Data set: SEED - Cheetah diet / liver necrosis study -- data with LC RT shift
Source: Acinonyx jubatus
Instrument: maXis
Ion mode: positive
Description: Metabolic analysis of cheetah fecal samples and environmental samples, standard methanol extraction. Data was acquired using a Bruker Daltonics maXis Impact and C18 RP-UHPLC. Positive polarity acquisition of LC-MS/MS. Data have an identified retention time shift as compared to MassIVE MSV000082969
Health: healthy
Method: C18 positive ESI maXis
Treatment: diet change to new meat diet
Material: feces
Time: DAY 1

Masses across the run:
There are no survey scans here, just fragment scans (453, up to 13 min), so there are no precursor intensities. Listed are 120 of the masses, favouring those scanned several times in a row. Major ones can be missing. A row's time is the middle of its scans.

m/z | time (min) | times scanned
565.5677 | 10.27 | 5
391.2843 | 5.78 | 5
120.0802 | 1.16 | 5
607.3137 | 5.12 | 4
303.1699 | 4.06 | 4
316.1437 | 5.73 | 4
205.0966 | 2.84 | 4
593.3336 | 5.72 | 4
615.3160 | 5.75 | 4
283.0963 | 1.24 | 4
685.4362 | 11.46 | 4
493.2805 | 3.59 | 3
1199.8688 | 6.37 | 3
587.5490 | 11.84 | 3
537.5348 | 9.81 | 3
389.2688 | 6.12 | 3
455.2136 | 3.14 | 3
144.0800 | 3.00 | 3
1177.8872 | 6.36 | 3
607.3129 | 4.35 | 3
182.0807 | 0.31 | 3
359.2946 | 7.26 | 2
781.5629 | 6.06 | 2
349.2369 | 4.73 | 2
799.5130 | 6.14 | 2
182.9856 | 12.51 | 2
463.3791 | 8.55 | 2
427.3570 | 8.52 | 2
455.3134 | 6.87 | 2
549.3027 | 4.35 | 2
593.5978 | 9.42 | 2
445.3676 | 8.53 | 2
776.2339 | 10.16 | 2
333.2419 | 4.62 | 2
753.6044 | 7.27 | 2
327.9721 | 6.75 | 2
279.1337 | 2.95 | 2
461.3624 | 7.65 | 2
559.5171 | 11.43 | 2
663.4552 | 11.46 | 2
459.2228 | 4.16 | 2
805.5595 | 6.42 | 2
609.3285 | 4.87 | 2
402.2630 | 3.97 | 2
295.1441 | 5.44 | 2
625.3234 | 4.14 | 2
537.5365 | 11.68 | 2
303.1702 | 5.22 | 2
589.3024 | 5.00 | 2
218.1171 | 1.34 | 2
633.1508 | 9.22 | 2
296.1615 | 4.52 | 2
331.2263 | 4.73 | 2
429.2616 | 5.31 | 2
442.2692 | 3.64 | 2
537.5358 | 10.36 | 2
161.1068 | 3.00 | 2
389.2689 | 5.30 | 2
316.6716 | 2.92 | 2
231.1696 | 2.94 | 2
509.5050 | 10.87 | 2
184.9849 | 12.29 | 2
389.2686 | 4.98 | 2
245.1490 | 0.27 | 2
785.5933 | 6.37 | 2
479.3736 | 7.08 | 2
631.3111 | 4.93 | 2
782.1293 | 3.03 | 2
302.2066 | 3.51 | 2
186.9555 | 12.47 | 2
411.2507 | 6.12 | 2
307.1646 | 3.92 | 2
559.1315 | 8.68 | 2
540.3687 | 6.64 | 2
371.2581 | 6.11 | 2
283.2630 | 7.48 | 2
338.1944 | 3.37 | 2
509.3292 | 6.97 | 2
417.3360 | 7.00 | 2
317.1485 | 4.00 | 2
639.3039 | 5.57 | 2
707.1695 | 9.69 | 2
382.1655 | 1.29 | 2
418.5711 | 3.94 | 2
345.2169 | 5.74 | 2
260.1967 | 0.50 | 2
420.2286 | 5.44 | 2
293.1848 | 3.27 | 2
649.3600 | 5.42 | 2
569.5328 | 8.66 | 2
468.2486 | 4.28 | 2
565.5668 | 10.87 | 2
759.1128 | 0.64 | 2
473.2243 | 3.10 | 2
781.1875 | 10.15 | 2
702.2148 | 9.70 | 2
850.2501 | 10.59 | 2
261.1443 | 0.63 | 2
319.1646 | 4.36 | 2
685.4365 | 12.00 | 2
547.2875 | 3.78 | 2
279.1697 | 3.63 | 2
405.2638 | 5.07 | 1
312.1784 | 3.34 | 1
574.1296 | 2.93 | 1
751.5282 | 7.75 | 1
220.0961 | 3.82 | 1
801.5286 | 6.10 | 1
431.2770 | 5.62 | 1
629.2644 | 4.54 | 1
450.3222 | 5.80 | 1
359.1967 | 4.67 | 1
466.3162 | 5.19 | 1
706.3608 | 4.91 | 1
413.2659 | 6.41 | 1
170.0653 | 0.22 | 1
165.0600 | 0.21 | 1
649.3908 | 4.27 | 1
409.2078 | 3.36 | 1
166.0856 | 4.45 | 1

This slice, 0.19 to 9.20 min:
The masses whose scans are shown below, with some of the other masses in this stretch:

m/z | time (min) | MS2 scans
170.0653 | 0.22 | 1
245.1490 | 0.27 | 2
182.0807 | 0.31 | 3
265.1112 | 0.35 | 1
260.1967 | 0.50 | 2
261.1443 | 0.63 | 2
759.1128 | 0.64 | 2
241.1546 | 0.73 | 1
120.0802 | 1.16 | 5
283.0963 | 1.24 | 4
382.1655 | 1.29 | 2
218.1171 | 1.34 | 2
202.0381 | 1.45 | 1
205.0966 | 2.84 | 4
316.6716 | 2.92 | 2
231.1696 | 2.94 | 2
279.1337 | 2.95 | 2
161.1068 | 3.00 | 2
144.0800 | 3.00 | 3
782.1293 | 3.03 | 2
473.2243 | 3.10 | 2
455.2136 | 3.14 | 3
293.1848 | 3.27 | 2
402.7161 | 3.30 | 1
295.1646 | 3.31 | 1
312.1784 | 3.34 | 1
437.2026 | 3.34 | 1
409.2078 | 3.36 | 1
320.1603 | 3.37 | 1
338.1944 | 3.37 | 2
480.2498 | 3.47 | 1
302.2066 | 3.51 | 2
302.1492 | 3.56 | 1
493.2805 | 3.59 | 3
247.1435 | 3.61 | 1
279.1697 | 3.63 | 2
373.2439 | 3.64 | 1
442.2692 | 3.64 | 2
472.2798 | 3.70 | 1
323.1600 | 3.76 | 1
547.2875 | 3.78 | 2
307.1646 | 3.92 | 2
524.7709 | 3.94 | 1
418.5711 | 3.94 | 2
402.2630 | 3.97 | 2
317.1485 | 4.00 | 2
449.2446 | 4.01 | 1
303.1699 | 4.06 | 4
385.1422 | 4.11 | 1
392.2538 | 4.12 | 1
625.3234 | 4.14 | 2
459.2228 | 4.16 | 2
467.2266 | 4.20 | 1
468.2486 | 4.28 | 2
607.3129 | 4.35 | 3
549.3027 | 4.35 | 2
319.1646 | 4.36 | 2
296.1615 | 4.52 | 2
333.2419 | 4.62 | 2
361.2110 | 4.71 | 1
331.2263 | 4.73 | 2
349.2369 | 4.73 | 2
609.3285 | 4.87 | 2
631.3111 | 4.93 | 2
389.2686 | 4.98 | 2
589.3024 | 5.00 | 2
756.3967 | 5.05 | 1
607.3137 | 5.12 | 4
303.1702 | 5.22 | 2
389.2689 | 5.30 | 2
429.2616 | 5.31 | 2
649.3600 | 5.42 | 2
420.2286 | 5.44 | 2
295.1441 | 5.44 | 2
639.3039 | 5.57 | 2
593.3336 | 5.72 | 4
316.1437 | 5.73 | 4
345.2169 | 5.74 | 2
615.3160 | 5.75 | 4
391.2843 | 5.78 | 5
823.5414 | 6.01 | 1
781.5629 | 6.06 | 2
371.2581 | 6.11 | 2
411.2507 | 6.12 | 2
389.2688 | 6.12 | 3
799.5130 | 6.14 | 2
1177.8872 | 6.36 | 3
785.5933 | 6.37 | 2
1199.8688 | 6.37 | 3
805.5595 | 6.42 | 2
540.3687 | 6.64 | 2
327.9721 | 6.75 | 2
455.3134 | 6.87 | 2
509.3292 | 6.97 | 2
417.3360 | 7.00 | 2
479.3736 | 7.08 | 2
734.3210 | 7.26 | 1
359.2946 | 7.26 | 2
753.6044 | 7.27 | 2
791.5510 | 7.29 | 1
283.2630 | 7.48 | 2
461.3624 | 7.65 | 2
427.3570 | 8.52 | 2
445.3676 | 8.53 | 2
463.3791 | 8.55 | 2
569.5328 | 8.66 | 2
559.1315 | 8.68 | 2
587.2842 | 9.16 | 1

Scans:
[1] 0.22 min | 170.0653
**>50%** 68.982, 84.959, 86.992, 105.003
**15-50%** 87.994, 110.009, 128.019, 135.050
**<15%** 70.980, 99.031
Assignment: Mass differences fit C3H6 to 128.019.

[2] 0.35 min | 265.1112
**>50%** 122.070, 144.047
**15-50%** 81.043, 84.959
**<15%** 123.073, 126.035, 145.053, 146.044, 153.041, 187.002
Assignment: The ion is C12H17N4OS+. (p = 0.94). Likely class: Diazines. This scan alone may not settle the call.
Annotated peaks:
  122.070 C6H8N3+
  144.047 C6H10NOS+

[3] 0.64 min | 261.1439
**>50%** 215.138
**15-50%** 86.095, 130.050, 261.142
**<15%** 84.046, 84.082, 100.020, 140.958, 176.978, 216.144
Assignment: Ion C11H21N2O5+, likely [M+H]+ of C11H20N2O5; structure open. (p = 0.87). Likely class: Carboxylic acids and derivatives. This scan alone may not settle the call.
Annotated peaks:
  130.050 C5H8NO3+
  215.138 C10H19N2O3+
  261.142 precursor

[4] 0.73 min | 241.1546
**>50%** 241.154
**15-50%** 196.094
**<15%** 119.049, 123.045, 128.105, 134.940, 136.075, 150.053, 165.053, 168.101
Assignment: The ion is C12H21N2O3+. This scan alone may not settle the call.

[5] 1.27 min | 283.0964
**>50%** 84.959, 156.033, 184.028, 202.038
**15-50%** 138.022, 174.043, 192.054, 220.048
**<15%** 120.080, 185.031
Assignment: Likely calcium adduct ion: CaC11H19N2O4+. (p = 0.78)

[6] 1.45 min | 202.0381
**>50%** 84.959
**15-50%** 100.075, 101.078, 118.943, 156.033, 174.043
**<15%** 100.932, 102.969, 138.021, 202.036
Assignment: Likely inorganic or metal-containing ion. This scan alone may not settle the call. (p = 0.75)

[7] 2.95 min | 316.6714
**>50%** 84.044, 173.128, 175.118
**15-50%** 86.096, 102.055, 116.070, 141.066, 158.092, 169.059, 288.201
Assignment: By mass alone: 116.070 C5H10NO2+, 102.055 C4H8NO2+, 86.096 C5H12N+, 84.044 C4H6NO+. Possible markers: 86.096 (leucine or isoleucine immonium), 84.044 (glutamate or glutamine fragment).

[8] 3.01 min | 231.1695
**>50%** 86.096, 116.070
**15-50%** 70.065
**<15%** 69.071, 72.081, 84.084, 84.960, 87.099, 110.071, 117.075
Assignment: Tentatively H-Ile-Val-OH, CCC(C)C(N)C(=O)NC(C(=O)O)C(C)C or a related isomer (C11H22N2O3, [M+H]+). (p = 0.59). Likely class: Carboxylic acids and derivatives.
Annotated peaks:
  69.071 C5H9+
  70.065 C4H8N+
  72.081 C4H10N+
  86.096 C5H12N+
  116.070 C5H10NO2+
Structure candidates for C11H22N2O3 [M+H]+, most likely first:
  H-Ile-Val-OH, CCC(C)C(N)C(=O)NC(C(=O)O)C(C)C 0.11
  Leucylvaline, CC(C)CC(N)C(=O)NC(C(=O)O)C(C)C 0.09
  none of these 0.80

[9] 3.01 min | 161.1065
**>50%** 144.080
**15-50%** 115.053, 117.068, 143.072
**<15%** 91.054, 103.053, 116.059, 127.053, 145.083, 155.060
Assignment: Likely Tryptamine, NCCc1c[nH]c2ccccc12 (C10H12N2, [M+H]+). (p = 0.83). Likely class: Indoles and derivatives.
Annotated peaks:
  91.054 C7H7+
  103.053 C8H7+
  115.053 C9H7+
  117.068 C9H9+
  144.080 C10H10N+
Structure candidates for C10H12N2 [M+H]+, most likely first:
  Tryptamine, NCCc1c[nH]c2ccccc12 0.83
  none of these 0.17

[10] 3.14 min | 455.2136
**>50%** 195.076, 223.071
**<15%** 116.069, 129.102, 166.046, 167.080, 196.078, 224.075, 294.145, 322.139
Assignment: Best ion formula, uncertain: C20H31N4O8+. Another ion of the same compound would help confirm this. (p = 0.59).
Annotated peaks:
  116.069 C5H10NO2+
  195.076 C9H11N2O3+
  223.071 C10H11N2O4+
  322.139 C15H20N3O5+

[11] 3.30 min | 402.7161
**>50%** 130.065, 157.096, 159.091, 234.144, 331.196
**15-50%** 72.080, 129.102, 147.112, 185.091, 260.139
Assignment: By mass alone: 130.065 C9H8N+, 72.080 C4H10N+. Possible markers: 130.065 (indole methylene).

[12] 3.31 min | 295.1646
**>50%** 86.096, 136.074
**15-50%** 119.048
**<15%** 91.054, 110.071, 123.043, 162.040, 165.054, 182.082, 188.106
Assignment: [M+H]+ of C15H22N2O4; probably H-Leu-Tyr-OH, CC(C)CC(N)C(=O)NC(Cc1ccc(O)cc1)C(=O)O or a near isomer. (p = 0.71). Likely class: Carboxylic acids and derivatives.
Annotated peaks:
  86.096 C5H12N+
  91.054 C7H7+
  119.048 C8H7O+
  123.043 C7H7O2+
  136.074 C8H10NO+
  165.054 C9H9O3+
  182.082 C9H12NO3+
  188.106 C12H14NO+
Structure candidates for C15H22N2O4 [M+H]+, most likely first:
  H-Leu-Tyr-OH, CC(C)CC(N)C(=O)NC(Cc1ccc(O)cc1)C(=O)O 0.17
  Ile-Tyr, CCC(C)C(N)C(=O)NC(Cc1ccc(O)cc1)C(=O)O 0.04
  2-(6-aminohexanoylamino)-3-(4-hydroxyphenyl)propanoic acid, NCCCCCC(=O)NC(Cc1ccc(O)cc1)C(=O)O 0.03
  none of these 0.76

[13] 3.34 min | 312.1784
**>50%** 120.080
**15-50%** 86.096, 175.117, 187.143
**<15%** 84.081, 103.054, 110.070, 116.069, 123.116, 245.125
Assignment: By mass alone: 116.069 C5H10NO2+, 86.096 C5H12N+, 84.081 C5H10N+. Possible markers: 86.096 (leucine or isoleucine immonium).

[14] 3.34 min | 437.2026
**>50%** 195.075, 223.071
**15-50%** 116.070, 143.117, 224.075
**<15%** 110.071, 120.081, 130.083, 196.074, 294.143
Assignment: Best ion formula, uncertain: C20H29N4O7+. (p = 0.58).
Annotated peaks:
  110.071 C5H8N3+
  116.070 C5H10NO2+
  120.081 C8H10N+
  143.117 C7H15N2O+
  195.075 C9H11N2O3+
  196.074 C13H10NO+
  223.071 C10H11N2O4+
  294.143 C14H20N3O4+

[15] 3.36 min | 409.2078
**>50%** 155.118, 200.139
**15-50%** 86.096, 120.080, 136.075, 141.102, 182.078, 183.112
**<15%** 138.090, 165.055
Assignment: Tentatively Asn-Leu-Tyr, CC(C)CC(NC(=O)C(N)CC(N)=O)C(=O)NC(Cc1ccc(O)cc1)C(=O)O or a related isomer (C19H28N4O6, [M+H]+). (p = 0.52). Likely class: Polypeptides.
Annotated peaks:
  86.096 C5H12N+
  120.080 C8H10N+
  136.075 C8H10NO+
  138.090 C8H12NO+
  141.102 C7H13N2O+
  155.118 C8H15N2O+
  165.055 C9H9O3+
  183.112 C9H15N2O2+
  200.139 C9H18N3O2+
Structure candidates for C19H28N4O6 [M+H]+, most likely first:
  Asn-Leu-Tyr, CC(C)CC(NC(=O)C(N)CC(N)=O)C(=O)NC(Cc1ccc(O)cc1)C(=O)O 0.42
  Asn-Ile-Tyr, CCC(C)C(NC(=O)C(N)CC(N)=O)C(=O)NC(Cc1ccc(O)cc1)C(=O)O 0.10
  none of these 0.48

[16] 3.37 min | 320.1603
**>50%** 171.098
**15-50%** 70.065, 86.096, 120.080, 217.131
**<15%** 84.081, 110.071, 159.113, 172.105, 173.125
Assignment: Tentatively Pro-Phe-Gly, O=C(O)CNC(=O)C(Cc1ccccc1)NC(=O)C1CCCN1 or a related isomer (C16H21N3O4, [M+H]+). (p = 0.60).
Annotated peaks:
  70.065 C4H8N+
  84.081 C5H10N+
  86.096 C5H12N+
  110.071 C5H8N3+
  120.080 C8H10N+
  159.113 C7H15N2O2+
  217.131 C13H17N2O+

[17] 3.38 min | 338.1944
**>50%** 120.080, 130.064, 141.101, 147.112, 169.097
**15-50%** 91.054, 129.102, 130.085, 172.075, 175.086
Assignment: By mass alone: 91.054 C7H7+. Possible markers: 91.054 (benzyl or tropylium).

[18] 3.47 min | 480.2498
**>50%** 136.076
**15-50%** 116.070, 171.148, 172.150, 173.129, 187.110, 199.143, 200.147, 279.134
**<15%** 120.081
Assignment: By mass alone: 120.081 C8H10N+, 116.070 C5H10NO2+.

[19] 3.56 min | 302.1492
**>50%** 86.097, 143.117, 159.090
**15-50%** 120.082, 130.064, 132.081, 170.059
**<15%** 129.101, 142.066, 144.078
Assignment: [M+H]+ of C16H19N3O3; probably trp-pro, NC(Cc1c[nH]c2ccccc12)C(=O)N1CCCC1C(=O)O or a near isomer. (p = 0.76). Likely class: Carboxylic acids and derivatives.
Annotated peaks:
  86.097 C5H12N+
  129.101 C6H13N2O+
  130.064 C9H8N+
  132.081 C9H10N+
  142.066 C10H8N+
  143.117 C7H15N2O+
  159.090 C10H11N2+
  170.059 C11H8NO+

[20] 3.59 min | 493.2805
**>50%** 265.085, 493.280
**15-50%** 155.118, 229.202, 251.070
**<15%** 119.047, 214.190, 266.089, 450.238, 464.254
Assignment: Tentatively O=C1C2c3cc(ccc3OC2c2ccc(O)cc2)C2CC(O)=NCCCN1CCCCNCCCN2 or a related isomer (C28H36N4O4, [M+H]+). (p = 0.51).
Annotated peaks:
  155.118 C8H15N2O+
  214.190 C11H24N3O+
  229.202 C11H25N4O+
  251.070 C16H11O3+
  265.085 C17H13O3+
  450.238 C26H32N3O4+
  464.254 C27H34N3O4+
  493.280 precursor
Structure candidates for C28H36N4O4 [M+H]+, most likely first:
  O=C1C2c3cc(ccc3OC2c2ccc(O)cc2)C2CC(O)=NCCCN1CCCCNCCCN2 0.35
  O=C1CC2NCCCNCCCCN(CCCN1)C(=O)C=Cc1ccc(O)c(c1)Oc1ccc2cc1 0.12
  O=C1CC2NCCCNCCCCN(CCCN1)C(=O)C1c3c(cccc32)OC1c1ccc(O)cc1 0.11
  O=C1CC2NCCCCNCCCN(CCCN1)C(=O)C1c3cc2ccc3OC1c1ccc(O)cc1 0.06
  none of these 0.36

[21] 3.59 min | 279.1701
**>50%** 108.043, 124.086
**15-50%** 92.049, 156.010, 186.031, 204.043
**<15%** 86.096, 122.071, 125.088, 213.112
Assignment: Tentatively H-Leu-Phe-OH, CC(C)CC(N)C(=O)NC(Cc1ccccc1)C(=O)O or a related isomer (C15H22N2O3, [M+H]+). (p = 0.56). Likely class: Carboxylic acids and derivatives.
Annotated peaks:
  86.096 C5H12N+
  92.049 C6H6N+
  108.043 C6H6NO+
Structure candidates for C15H22N2O3 [M+H]+, most likely first:
  H-Leu-Phe-OH, CC(C)CC(N)C(=O)NC(Cc1ccccc1)C(=O)O 0.43
  H-Ile-Phe, CCC(C)C(N)C(=O)NC(Cc1ccccc1)C(=O)O 0.08
  none of these 0.49

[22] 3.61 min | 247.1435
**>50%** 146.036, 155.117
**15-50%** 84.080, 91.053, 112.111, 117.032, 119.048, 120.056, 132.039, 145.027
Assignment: Tentative formulas, best first: C14H19N2O2+, score 0.72. Assuming C14H19N2O2+: assigned ions: 155.117 C8H15N2O+, 145.027 C9H5O2+, 119.048 C8H7O+, 117.032 C8H5O+, 112.111 C7H14N+, 91.053 C7H7+, 84.080 C5H10N+.

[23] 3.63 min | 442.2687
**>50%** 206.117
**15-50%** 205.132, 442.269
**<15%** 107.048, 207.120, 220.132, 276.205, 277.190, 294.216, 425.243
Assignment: Ion C25H36N3O4+, likely [M+H]+ of C25H35N3O4; structure open. (p = 0.88). Likely class: Phenols.
Annotated peaks:
  107.048 C7H7O+
  205.132 C12H17N2O+
  206.117 C12H16NO2+
  220.132 C13H18NO2+
  276.205 C16H26N3O+
  277.190 C16H25N2O2+
  294.216 C16H28N3O2+
  425.243 C25H33N2O4+
  442.269 precursor
Structure candidates for C25H35N3O4 [M+H]+, most likely first:
  NCCCCN(CCCNC(=O)CCc1ccc(O)cc1)C(=O)CCc1ccc(O)cc1 (in silico) 0.11
  O=C(CCc1ccc(O)cc1)NCCCCNCCCNC(=O)CCc1ccc(O)cc1 (in silico) 0.05
  none of these 0.84

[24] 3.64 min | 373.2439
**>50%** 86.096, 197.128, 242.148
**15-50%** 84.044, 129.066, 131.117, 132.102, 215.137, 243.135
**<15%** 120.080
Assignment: Tentatively Gln-Leu-Ile, CCC(C)C(NC(=O)C(CC(C)C)NC(=O)C(N)CCC(N)=O)C(=O)O or a related isomer (C17H32N4O5, [M+H]+). (p = 0.51).
Annotated peaks:
  84.044 C4H6NO+
  86.096 C5H12N+
  120.080 C8H10N+
  129.066 C5H9N2O2+
  131.117 C6H15N2O+
  132.102 C6H14NO2+
  197.128 C10H17N2O2+
  215.137 C10H19N2O3+
  242.148 C11H20N3O3+

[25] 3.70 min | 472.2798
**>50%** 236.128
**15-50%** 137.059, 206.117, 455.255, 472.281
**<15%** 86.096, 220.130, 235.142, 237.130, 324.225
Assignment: Ion C26H38N3O5+, likely [M+H]+ of C26H37N3O5; structure open. (p = 0.89). Likely class: Phenols.
Annotated peaks:
  86.096 C5H12N+
  137.059 C8H9O2+
  206.117 C12H16NO2+
  235.142 C13H19N2O2+
  236.128 C13H18NO3+
  324.225 C17H30N3O3+
  455.255 C26H35N2O5+
  472.281 precursor
Structure candidates for C26H37N3O5 [M+H]+, most likely first:
  COc1cc(CCC(=O)NCCCN(CCCCN)C(=O)CCc2ccc(O)cc2)ccc1O (in silico) 0.12
  COc1cc(CCC(=O)N(CCCCN)CCCNC(=O)CCc2ccc(O)cc2)ccc1O (in silico) 0.05
  none of these 0.83

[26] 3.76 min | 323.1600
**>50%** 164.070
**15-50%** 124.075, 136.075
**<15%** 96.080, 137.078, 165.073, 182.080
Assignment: Best ion formula, uncertain: C16H23N2O5+. (p = 0.51).
Annotated peaks:
  124.075 C7H10NO+
  136.075 C8H10NO+
  164.070 C9H10NO2+
  182.080 C9H12NO3+

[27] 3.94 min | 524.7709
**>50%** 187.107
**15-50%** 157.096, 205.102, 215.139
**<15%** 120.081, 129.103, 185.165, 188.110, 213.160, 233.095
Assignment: By mass alone: 129.103 C6H13N2O+, 120.081 C8H10N+.

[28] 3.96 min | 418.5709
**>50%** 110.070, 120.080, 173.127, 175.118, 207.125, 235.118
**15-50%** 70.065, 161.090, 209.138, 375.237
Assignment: By mass alone: 161.090 C6H13N2O3+, 70.065 C4H8N+. Possible markers: 70.065 (proline immonium).

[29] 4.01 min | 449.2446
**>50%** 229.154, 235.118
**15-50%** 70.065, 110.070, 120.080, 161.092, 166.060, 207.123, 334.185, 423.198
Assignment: Likely magnesium adduct ion: MgC17H37N4O8+. (p = 0.81)

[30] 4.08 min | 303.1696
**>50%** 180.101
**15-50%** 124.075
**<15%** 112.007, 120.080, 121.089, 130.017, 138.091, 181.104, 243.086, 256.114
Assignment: Best ion formula, uncertain: C17H23N2O3+. (p = 0.53).
Annotated peaks:
  120.080 C8H10N+
  124.075 C7H10NO+
  138.091 C8H12NO+
  180.101 C10H14NO2+

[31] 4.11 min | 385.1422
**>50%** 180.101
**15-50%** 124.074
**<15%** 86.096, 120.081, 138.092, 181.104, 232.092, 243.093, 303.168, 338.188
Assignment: By mass alone: 138.092 C8H12NO+. Tentative formulas, best first: C17H25N2O6S+, score 0.20.

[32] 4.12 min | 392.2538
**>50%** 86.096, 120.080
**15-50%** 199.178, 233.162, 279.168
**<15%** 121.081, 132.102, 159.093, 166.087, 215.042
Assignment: Ion C21H34N3O4+, likely [M+H]+ of C21H33N3O4; structure open. (p = 0.95). Likely class: Polypeptides.
Annotated peaks:
  86.096 C5H12N+
  120.080 C8H10N+
  132.102 C6H14NO2+
  166.087 C9H12NO2+
  199.178 C11H23N2O+
  233.162 C14H21N2O+
  279.168 C15H23N2O3+
Structure candidates for C21H33N3O4 [M+H]+, most likely first:
  Leu-Leu-Phe, CC(C)CC(N)C(=O)NC(CC(C)C)C(=O)NC(Cc1ccccc1)C(=O)O 0.14
  Ile-Leu-Phe, CCC(C)C(N)C(=O)NC(CC(C)C)C(=O)NC(Cc1ccccc1)C(=O)O 0.05
  Ile-Ile-Phe, CCC(C)C(N)C(=O)NC(C(=O)NC(Cc1ccccc1)C(=O)O)C(C)CC 0.04
  Leu-Ile-Phe, CCC(C)C(NC(=O)C(N)CC(C)C)C(=O)NC(Cc1ccccc1)C(=O)O 0.03
  none of these 0.74

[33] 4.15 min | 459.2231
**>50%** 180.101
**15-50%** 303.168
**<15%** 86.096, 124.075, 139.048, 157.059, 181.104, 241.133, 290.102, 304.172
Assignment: Tentative formulas, best first: C23H31N4O6+, score 0.10.

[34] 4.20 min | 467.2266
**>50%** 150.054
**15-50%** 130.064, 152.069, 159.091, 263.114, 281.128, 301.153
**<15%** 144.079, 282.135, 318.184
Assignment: Best ion formula, uncertain: C25H31N4O5+. (p = 0.62).
Annotated peaks:
  130.064 C9H8N+
  144.079 C10H10N+
  150.054 C8H8NO2+
  152.069 C8H10NO2+
  159.091 C10H11N2+
  263.114 C12H15N4O3+
  281.128 C17H17N2O2+
  301.153 C17H21N2O3+
  318.184 C22H24NO+

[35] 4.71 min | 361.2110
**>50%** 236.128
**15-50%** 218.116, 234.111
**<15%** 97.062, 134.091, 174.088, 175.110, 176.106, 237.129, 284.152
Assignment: Tentative formulas, best first: C20H29N2O4+, score 0.25.

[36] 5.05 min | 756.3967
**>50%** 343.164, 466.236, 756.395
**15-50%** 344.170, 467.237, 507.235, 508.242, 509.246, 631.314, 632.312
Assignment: Tentative formulas, best first: C41H58NO12+, score 0.09.

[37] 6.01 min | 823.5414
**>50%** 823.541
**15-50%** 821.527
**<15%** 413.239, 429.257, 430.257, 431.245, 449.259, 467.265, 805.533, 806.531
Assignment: Mass differences fit H2O to 805.533.

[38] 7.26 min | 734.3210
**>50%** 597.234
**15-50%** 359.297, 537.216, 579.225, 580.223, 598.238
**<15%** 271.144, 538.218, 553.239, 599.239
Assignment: Unassigned.

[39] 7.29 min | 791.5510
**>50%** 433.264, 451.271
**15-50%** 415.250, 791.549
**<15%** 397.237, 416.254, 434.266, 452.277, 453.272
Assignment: Best ion formula, uncertain: C48H80KO6+. Another ion of the same compound would help confirm this. Much of the strong signal is not assigned to this ion.

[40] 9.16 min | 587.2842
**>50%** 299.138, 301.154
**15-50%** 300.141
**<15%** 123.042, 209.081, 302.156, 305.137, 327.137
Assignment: Ion C33H39N4O6+, likely [M+H]+ of C33H38N4O6; structure open. (p = 0.73). Likely class: Tetrapyrroles and derivatives.
Annotated peaks:
  299.138 C17H19N2O3+
  301.154 C17H21N2O3+
  327.137 C23H19O2+
Structure candidates for C33H38N4O6 [M+H]+, most likely first:
  C=CC1=C(C)C(=O)NC1=Cc1[nH]c(Cc2[nH]c(CC3=NC(=O)C(CC)=C3C)c(C)c2CCC(=O)O)c(CCC(=O)O)c1C 0.37
  none of these 0.63

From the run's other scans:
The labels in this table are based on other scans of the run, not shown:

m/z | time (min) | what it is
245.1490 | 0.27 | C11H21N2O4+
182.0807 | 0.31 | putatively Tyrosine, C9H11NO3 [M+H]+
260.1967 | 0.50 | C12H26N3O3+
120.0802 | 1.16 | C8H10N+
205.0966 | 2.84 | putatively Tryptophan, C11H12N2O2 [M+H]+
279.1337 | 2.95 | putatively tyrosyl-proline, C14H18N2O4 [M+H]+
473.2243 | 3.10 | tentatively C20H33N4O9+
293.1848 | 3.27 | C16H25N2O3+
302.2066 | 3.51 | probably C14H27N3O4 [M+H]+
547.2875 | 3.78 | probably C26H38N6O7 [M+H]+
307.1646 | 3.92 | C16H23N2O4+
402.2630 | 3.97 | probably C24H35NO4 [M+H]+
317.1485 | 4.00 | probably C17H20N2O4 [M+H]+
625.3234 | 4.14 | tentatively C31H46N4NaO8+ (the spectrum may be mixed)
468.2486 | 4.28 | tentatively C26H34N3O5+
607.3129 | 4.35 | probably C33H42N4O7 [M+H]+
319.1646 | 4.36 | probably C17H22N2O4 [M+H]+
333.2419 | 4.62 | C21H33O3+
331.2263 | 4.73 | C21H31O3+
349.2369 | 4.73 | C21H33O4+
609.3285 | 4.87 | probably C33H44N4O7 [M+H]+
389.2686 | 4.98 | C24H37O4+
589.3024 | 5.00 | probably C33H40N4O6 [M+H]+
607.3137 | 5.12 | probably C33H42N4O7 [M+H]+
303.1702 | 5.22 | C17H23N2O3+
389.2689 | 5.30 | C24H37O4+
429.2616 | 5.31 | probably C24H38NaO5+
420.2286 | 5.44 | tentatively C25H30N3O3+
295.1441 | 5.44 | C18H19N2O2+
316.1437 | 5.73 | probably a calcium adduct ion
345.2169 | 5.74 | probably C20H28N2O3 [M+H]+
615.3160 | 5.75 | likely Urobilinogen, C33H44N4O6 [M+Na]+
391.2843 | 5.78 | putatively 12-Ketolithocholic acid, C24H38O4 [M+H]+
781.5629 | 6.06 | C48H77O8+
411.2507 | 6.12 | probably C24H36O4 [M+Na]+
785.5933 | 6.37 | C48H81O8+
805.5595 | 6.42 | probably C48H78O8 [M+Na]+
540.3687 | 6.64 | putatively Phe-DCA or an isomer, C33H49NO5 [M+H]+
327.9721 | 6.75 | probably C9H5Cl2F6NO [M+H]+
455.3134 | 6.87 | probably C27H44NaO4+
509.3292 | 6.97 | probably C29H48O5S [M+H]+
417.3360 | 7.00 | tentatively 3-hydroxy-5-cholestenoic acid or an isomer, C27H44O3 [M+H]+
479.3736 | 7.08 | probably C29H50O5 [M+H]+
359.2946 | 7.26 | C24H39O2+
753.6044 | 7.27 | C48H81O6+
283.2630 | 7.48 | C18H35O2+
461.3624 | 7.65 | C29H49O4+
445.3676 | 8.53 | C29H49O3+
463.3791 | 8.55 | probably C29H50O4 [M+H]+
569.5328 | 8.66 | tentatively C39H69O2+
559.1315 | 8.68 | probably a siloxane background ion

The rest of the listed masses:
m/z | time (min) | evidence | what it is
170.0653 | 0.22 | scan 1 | unknown
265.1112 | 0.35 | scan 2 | probably C12H17N4OS+
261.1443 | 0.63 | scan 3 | probably C11H20N2O5 [M+H]+
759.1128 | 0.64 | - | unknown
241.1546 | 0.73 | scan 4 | probably C12H21N2O3+
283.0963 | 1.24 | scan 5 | probably a calcium adduct ion
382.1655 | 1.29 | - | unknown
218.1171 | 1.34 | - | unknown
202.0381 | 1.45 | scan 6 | probably an inorganic or metal-containing ion
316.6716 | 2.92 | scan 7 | unknown
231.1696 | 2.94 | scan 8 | tentatively H-Ile-Val-OH or an isomer, C11H22N2O3 [M+H]+
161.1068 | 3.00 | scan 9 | likely Tryptamine, C10H12N2 [M+H]+
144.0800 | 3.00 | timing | probably [M+H-NH3]+ of the molecule that gives 161.1068 (likely Tryptamine)
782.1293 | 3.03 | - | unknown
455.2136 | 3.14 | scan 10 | tentatively C20H31N4O8+
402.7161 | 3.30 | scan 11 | unknown
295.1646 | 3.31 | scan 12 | likely H-Leu-Tyr-OH or an isomer, C15H22N2O4 [M+H]+
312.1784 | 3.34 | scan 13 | unknown
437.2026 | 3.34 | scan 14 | tentatively C20H29N4O7+
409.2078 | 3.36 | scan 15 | tentatively Asn-Leu-Tyr or an isomer, C19H28N4O6 [M+H]+
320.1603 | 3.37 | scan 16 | tentatively Pro-Phe-Gly or an isomer, C16H21N3O4 [M+H]+
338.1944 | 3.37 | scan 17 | unknown
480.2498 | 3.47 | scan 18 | unknown
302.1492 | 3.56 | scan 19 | likely trp-pro or an isomer, C16H19N3O3 [M+H]+
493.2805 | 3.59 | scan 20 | tentatively O=C1C2c3cc(ccc3OC2c2ccc(O)cc2)C2CC(O)=NCCCN1CCCCNCCCN2 or an isomer, C28H36N4O4 [M+H]+
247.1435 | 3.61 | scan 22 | unknown
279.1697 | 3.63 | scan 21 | tentatively H-Leu-Phe-OH or an isomer, C15H22N2O3 [M+H]+
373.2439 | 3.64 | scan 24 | tentatively Gln-Leu-Ile or an isomer, C17H32N4O5 [M+H]+
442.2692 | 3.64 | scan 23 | probably C25H35N3O4 [M+H]+
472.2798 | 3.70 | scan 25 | probably C26H37N3O5 [M+H]+
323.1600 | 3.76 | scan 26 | tentatively C16H23N2O5+
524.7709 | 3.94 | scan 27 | unknown
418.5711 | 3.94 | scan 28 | unknown
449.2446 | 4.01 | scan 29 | probably a magnesium adduct ion
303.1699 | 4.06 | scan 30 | tentatively C17H23N2O3+
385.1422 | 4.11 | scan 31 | unknown
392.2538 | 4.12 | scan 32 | probably C21H33N3O4 [M+H]+
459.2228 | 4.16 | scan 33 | unknown
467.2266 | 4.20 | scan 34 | tentatively C25H31N4O5+
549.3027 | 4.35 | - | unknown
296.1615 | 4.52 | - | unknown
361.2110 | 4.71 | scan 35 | unknown
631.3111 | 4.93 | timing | probably [M+Na]+ of the molecule that gives 609.3285 (C33H44N4O7)
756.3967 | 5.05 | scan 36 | unknown
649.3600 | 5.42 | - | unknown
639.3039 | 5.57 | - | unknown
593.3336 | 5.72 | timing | probably [M+H]+ of the molecule that gives 615.3160 (likely Urobilinogen)
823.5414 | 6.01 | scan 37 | unknown
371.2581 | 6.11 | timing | probably [M+H-H2O]+ of the molecule that gives 411.2507 (C24H36O4)
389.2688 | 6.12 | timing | probably [M+H]+ of the molecule that gives 411.2507 (C24H36O4)
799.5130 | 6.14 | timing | probably [2M+Na]+ of the molecule that gives 411.2507 (C24H36O4)
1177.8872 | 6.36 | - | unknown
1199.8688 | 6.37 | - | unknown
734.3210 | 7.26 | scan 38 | unknown
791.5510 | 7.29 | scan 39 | tentatively C48H80KO6+ (the spectrum may be mixed)
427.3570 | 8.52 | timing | probably [M+H-2H2O]+ of the molecule that gives 463.3791 (C29H50O4)
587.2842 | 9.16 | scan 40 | probably C33H38N4O6 [M+H]+

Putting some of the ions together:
- At 3.00 min, 2 masses probably come from one molecule, likely Tryptamine (C10H12N2): 161.1068 [M+H]+ and 144.0800 [M+H-NH3]+.
- At 4.87 min, 2 masses probably come from one molecule, C33H44N4O7: 609.3285 [M+H]+ and 631.3111 [M+Na]+.
- At 5.75 min, 2 masses probably come from one molecule, likely Urobilinogen (C33H44N4O6): 615.3160 [M+Na]+ and 593.3336 [M+H]+.
- At 6.12 min, 4 masses probably come from one molecule, C24H36O4: 411.2507 [M+Na]+, 389.2688 [M+H]+, 371.2581 [M+H-H2O]+ and 799.5130 [2M+Na]+.
- At 8.55 min, 2 masses probably come from one molecule, C29H50O4: 463.3791 [M+H]+ and 427.3570 [M+H-2H2O]+.